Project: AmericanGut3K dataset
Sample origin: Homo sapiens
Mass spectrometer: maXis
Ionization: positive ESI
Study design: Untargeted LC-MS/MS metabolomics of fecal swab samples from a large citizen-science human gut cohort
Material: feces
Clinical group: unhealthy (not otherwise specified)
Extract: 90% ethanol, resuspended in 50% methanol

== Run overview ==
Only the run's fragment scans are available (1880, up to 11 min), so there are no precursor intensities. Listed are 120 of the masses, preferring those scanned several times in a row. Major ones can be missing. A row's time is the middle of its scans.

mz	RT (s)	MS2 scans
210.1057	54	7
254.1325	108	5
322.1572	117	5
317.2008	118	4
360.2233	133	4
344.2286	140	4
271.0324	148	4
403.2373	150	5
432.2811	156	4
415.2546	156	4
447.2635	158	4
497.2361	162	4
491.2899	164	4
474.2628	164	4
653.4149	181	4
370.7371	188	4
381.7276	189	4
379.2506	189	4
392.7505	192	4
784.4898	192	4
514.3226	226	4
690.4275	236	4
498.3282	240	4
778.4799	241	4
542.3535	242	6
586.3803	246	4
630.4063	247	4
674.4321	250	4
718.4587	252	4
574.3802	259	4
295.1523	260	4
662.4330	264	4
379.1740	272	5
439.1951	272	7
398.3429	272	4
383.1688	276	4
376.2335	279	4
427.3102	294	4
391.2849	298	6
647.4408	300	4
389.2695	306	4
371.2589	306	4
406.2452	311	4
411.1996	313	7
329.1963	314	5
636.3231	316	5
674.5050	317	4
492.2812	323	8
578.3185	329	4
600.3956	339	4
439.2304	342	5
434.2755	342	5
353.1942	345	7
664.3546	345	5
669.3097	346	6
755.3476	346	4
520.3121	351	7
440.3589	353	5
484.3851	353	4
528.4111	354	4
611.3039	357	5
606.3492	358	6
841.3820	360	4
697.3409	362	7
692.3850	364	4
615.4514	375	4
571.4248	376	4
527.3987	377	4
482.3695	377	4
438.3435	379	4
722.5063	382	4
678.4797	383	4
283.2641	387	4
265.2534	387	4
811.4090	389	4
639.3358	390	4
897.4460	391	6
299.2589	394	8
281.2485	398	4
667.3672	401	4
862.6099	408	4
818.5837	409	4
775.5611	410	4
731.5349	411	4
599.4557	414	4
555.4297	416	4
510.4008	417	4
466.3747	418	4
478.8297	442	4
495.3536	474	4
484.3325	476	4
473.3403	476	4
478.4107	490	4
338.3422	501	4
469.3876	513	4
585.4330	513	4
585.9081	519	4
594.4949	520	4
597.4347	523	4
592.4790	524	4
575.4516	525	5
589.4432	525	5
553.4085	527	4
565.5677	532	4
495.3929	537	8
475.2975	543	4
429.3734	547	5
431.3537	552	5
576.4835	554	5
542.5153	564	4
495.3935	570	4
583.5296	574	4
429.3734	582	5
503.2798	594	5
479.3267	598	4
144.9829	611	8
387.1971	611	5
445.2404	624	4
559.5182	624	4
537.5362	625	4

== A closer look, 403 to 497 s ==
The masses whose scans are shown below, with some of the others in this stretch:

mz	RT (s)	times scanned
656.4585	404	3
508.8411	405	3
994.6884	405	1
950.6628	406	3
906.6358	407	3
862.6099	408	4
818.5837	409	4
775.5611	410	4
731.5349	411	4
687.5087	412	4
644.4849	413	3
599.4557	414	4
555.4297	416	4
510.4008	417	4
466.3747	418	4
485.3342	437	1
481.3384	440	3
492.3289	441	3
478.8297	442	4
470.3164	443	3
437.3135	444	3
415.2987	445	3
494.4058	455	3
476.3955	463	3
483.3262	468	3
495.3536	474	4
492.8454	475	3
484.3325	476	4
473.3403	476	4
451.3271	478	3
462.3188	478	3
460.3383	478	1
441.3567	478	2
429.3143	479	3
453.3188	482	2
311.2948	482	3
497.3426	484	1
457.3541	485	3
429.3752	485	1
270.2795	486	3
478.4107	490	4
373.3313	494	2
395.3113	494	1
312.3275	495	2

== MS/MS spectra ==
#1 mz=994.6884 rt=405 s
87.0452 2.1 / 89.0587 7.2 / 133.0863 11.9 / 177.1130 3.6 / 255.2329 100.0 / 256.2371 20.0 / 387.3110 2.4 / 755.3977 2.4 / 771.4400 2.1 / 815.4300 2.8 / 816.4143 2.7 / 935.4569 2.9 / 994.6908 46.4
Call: Low-mass fragments fit 89.0587 C4H9O2+.

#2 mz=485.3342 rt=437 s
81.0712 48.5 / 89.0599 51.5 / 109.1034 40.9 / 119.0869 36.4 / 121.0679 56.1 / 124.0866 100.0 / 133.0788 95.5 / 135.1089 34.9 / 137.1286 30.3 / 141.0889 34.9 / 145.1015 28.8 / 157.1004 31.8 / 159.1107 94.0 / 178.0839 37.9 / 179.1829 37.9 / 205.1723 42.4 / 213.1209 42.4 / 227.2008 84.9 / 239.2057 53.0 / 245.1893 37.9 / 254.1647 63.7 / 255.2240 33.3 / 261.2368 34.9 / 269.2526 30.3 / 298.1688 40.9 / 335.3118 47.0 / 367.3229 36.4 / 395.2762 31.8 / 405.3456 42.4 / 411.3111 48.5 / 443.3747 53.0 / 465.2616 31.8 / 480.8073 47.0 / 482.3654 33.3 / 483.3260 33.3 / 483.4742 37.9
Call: Low-mass fragments fit 157.1004 C12H13+, 145.1015 C11H13+, 89.0599 C4H9O2+.

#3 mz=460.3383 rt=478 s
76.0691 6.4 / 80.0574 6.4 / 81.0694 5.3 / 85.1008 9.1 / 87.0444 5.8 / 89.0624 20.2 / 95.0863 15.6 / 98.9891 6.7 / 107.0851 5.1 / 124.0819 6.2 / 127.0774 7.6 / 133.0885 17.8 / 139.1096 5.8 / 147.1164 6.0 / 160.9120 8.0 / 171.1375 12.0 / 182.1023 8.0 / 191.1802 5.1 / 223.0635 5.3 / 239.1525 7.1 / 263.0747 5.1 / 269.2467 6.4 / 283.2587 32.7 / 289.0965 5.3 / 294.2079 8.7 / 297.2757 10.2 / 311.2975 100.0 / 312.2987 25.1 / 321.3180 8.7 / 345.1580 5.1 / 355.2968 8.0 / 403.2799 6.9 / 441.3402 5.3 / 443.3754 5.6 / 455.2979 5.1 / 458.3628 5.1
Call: Low-mass fragments fit 147.1164 C11H15+, 107.0851 C8H11+, 95.0863 C7H11+, 87.0444 C4H7O2+, 85.1008 C6H13+, 81.0694 C6H9+.

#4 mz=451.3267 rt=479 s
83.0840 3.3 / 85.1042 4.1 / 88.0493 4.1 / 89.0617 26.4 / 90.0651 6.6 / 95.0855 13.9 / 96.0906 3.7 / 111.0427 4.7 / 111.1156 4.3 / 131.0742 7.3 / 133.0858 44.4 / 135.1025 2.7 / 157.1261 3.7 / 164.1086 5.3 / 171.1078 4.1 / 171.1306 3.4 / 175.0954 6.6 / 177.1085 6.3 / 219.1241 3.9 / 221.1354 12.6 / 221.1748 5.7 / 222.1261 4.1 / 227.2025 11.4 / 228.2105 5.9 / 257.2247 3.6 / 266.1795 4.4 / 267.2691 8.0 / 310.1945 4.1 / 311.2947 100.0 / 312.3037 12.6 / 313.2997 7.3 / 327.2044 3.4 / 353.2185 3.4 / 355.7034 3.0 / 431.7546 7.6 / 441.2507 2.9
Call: Ion formula probably C23H47O8+. (p = 0.63).
Peak formulas, by exact mass:
  95.0855 C7H11+
  111.1156 C8H15+
  175.0954 C8H15O4+
  221.1748 C11H25O4+
  267.2691 C18H35O+
  311.2947 C20H39O2+

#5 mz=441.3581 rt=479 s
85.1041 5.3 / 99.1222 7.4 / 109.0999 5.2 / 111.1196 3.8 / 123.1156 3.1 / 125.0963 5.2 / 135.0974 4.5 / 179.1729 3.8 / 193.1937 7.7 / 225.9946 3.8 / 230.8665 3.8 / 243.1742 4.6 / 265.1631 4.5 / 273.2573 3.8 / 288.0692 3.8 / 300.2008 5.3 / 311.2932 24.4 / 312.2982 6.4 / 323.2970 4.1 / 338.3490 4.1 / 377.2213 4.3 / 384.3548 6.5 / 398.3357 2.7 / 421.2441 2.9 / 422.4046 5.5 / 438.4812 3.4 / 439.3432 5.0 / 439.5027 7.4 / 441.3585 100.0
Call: Ion formula probably C26H49O5+. A better scan would help confirm this.

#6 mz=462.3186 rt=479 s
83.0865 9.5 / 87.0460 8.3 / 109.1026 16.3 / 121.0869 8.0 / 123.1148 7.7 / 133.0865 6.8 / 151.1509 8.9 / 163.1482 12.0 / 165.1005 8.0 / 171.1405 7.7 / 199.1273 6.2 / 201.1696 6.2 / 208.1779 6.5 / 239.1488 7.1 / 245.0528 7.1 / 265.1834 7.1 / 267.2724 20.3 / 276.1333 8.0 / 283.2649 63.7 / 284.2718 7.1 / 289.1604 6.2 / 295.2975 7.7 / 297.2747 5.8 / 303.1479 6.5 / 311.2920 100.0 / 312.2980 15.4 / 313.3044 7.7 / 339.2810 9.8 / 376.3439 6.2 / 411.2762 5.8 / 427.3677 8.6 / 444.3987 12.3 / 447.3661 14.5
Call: Ion formula probably C27H44NO5+. A better scan would help confirm this.

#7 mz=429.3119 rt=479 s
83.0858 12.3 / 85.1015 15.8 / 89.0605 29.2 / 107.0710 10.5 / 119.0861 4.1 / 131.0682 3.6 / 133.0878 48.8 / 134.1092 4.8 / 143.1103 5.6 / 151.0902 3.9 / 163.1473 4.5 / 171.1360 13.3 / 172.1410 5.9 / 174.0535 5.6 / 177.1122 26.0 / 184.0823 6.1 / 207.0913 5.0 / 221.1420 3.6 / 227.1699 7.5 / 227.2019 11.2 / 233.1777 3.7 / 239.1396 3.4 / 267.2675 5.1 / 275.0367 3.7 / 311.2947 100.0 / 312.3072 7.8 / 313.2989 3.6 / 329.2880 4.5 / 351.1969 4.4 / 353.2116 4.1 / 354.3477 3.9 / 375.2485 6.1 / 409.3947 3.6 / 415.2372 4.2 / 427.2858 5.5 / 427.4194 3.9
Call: Low-mass fragments fit 107.0710 C4H11O3+, 89.0605 C4H9O2+, 85.1015 C6H13+, 83.0858 C6H11+.

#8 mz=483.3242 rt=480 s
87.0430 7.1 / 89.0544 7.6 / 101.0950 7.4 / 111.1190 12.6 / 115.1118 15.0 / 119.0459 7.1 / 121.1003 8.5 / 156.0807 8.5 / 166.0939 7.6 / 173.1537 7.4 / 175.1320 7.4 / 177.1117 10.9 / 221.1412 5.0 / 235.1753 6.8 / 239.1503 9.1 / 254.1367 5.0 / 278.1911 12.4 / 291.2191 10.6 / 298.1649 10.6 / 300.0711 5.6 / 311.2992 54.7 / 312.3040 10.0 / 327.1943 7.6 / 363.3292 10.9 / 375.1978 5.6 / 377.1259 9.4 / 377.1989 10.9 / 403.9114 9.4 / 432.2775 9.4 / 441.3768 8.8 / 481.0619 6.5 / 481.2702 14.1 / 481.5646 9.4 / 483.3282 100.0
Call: Low-mass fragments fit 173.1537 C10H21O2+, 156.0807 C11H10N+, 121.1003 C9H13+, 115.1118 C7H15O+, 87.0430 C4H7O2+.

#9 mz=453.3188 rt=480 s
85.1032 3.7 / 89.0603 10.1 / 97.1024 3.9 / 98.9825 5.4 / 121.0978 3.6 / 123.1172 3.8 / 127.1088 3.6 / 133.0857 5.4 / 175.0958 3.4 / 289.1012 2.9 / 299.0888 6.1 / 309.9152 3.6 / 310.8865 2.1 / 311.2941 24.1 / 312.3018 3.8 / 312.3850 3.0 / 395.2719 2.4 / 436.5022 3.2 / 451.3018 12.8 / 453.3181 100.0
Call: Tentatively Sorbitan stearate, CCCCCCCCCCCCCCCCCC(=O)OCC(O)C1OCC(O)C1O or a related isomer (C24H46O6, [M+Na]+). (p = 0.63).
Peak formulas, by exact mass:
  123.1172 C9H15+
  175.0958 C8H15O4+
  311.2941 C20H39O2+
  453.3181 C24H46NaO6+ precursor
Chance of each structure for C24H46O6 [M+Na]+:
  Sorbitan stearate, CCCCCCCCCCCCCCCCCC(=O)OCC(O)C1OCC(O)C1O 0.43
  not listed 0.57

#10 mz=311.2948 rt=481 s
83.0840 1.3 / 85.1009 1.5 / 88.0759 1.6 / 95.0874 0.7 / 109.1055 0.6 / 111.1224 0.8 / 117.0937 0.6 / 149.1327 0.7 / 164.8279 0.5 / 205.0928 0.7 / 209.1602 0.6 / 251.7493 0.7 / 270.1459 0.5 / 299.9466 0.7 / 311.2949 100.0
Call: Ion C20H39O2+, likely [M+H]+ of C20H38O2; structure open.

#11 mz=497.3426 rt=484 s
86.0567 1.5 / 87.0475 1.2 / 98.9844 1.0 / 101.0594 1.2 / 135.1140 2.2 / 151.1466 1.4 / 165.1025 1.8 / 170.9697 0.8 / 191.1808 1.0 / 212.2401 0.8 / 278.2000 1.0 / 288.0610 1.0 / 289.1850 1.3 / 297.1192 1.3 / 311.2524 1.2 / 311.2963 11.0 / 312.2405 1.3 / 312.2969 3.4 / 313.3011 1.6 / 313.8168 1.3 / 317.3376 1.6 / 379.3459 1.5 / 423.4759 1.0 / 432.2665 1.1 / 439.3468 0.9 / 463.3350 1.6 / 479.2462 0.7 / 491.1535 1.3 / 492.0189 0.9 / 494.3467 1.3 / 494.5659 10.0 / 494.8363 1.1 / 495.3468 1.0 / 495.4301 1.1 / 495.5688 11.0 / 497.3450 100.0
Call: Ion formula probably C26H50NaO7+. This ion alone may not settle the call.

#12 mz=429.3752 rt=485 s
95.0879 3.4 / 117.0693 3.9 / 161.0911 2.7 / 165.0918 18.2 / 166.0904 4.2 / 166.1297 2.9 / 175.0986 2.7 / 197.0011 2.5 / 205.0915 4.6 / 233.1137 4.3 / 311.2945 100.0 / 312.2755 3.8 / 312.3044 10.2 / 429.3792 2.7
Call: Ion formula probably C29H49O2+. A better scan would help confirm this. (p = 0.80).
Peak formulas, by exact mass:
  311.2945 C20H39O2+

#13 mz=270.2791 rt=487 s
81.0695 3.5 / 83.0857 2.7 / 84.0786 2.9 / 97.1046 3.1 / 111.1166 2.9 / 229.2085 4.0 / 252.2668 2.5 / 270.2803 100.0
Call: Ion C17H36NO+, likely [M+H]+ of C17H35NO; structure open. (p = 0.88).
Peak formulas, by exact mass:
  81.0695 C6H9+
  83.0857 C6H11+
  111.1166 C8H15+
  252.2668 C17H34N+ (H2O lost)
  270.2803 C17H36NO+ precursor
Chance of each structure for C17H35NO [M+H]+:
  1-deoxymethyl-3-dehydrosphinganine, CCCCCCCCCCCCCCCC(=O)CN 0.42
  not listed 0.58

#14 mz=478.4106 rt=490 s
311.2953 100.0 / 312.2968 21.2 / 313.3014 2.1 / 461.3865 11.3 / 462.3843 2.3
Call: The ion is C26H56NO6+. Much of the strong signal is not assigned to this ion.

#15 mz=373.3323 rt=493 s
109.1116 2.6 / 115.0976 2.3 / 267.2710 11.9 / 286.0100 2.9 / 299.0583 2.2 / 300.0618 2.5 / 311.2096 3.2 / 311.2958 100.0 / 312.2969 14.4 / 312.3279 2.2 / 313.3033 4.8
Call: Ion C22H45O4+, likely [M+H]+ of C22H44O4; structure open. A better scan would help confirm this. (p = 0.86).
Peak formulas, by exact mass:
  311.2958 C20H39O2+ (C2H6O2 lost)
Chance of each structure for C22H44O4 [M+H]+:
  2-(2-hydroxyethoxy)ethyl octadecanoate, CCCCCCCCCCCCCCCCCC(=O)OCCOCCO 0.37
  2-(2-hydroxyethoxy)ethyl 16-methylheptadecanoate, CC(C)CCCCCCCCCCCCCCC(=O)OCCOCCO 0.11
  2-(2-hydroxyethoxy)ethyl 2-octyldecanoate, CCCCCCCCC(CCCCCCCC)C(=O)OCCOCCO 0.06
  not listed 0.46

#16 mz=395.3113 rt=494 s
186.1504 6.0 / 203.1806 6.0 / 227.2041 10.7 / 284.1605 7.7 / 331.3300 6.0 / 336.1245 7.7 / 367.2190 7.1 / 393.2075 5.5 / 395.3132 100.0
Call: Elutes with scan 15, and together they fit one molecule, C22H44O4, as [M+H]+ there and [M+Na]+ here. So this ion is probably C22H44NaO4+.

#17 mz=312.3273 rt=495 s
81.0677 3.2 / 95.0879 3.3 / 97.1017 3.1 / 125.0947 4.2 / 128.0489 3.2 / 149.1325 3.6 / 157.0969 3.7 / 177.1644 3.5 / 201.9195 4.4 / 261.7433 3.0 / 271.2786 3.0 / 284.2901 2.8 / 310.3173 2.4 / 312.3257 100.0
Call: The ion is C20H42NO+. A better scan would help confirm this.

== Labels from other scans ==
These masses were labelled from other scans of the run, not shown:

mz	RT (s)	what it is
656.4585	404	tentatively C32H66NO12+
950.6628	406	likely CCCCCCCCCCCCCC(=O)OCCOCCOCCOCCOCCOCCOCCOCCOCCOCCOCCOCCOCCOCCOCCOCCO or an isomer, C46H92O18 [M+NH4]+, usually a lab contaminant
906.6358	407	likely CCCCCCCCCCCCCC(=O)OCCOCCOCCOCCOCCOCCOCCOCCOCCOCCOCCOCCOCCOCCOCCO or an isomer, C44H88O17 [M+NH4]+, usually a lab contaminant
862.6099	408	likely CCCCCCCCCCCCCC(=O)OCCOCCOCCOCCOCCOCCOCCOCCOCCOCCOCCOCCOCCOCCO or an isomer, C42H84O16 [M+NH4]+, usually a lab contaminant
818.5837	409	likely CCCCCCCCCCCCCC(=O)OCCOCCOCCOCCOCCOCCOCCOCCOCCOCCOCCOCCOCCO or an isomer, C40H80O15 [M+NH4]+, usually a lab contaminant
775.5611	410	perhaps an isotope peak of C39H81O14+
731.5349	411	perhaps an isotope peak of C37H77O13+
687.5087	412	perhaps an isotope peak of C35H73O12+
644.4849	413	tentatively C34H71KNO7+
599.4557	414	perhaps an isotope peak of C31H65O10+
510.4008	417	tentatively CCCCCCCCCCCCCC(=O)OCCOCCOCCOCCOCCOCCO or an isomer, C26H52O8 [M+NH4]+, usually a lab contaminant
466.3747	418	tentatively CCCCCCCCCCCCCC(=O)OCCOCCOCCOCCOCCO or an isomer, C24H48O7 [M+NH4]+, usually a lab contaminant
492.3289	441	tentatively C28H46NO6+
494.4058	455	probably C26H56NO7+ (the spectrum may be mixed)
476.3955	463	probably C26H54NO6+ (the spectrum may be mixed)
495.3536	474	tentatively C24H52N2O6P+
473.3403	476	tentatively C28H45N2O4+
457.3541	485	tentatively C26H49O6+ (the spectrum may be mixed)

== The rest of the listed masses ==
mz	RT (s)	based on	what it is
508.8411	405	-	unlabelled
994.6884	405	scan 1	unlabelled
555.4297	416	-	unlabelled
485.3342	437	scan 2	unlabelled
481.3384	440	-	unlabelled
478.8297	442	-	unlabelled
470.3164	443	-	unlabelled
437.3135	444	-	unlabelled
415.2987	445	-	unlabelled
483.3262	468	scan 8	unlabelled
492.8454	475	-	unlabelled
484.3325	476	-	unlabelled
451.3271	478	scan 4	tentatively C23H47O8+
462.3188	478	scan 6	tentatively C27H44NO5+
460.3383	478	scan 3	unlabelled
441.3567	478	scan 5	tentatively C26H49O5+
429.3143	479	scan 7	unlabelled
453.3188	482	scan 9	tentatively Sorbitan stearate or an isomer, C24H46O6 [M+Na]+, usually a lab contaminant
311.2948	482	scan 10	probably C20H38O2 [M+H]+
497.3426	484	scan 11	tentatively C26H50NaO7+
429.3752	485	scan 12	tentatively C29H49O2+
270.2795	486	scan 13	probably C17H35NO [M+H]+
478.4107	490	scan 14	probably C26H56NO6+ (the spectrum may be mixed)
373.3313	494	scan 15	probably C22H44O4 [M+H]+
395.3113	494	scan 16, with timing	probably [M+Na]+ of the molecule that gives 373.3313 (C22H44O4)
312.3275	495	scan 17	probably C20H42NO+

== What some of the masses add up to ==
- At 494 s, 2 masses probably come from one molecule, C22H44O4: 373.3313 [M+H]+ and 395.3113 [M+Na]+.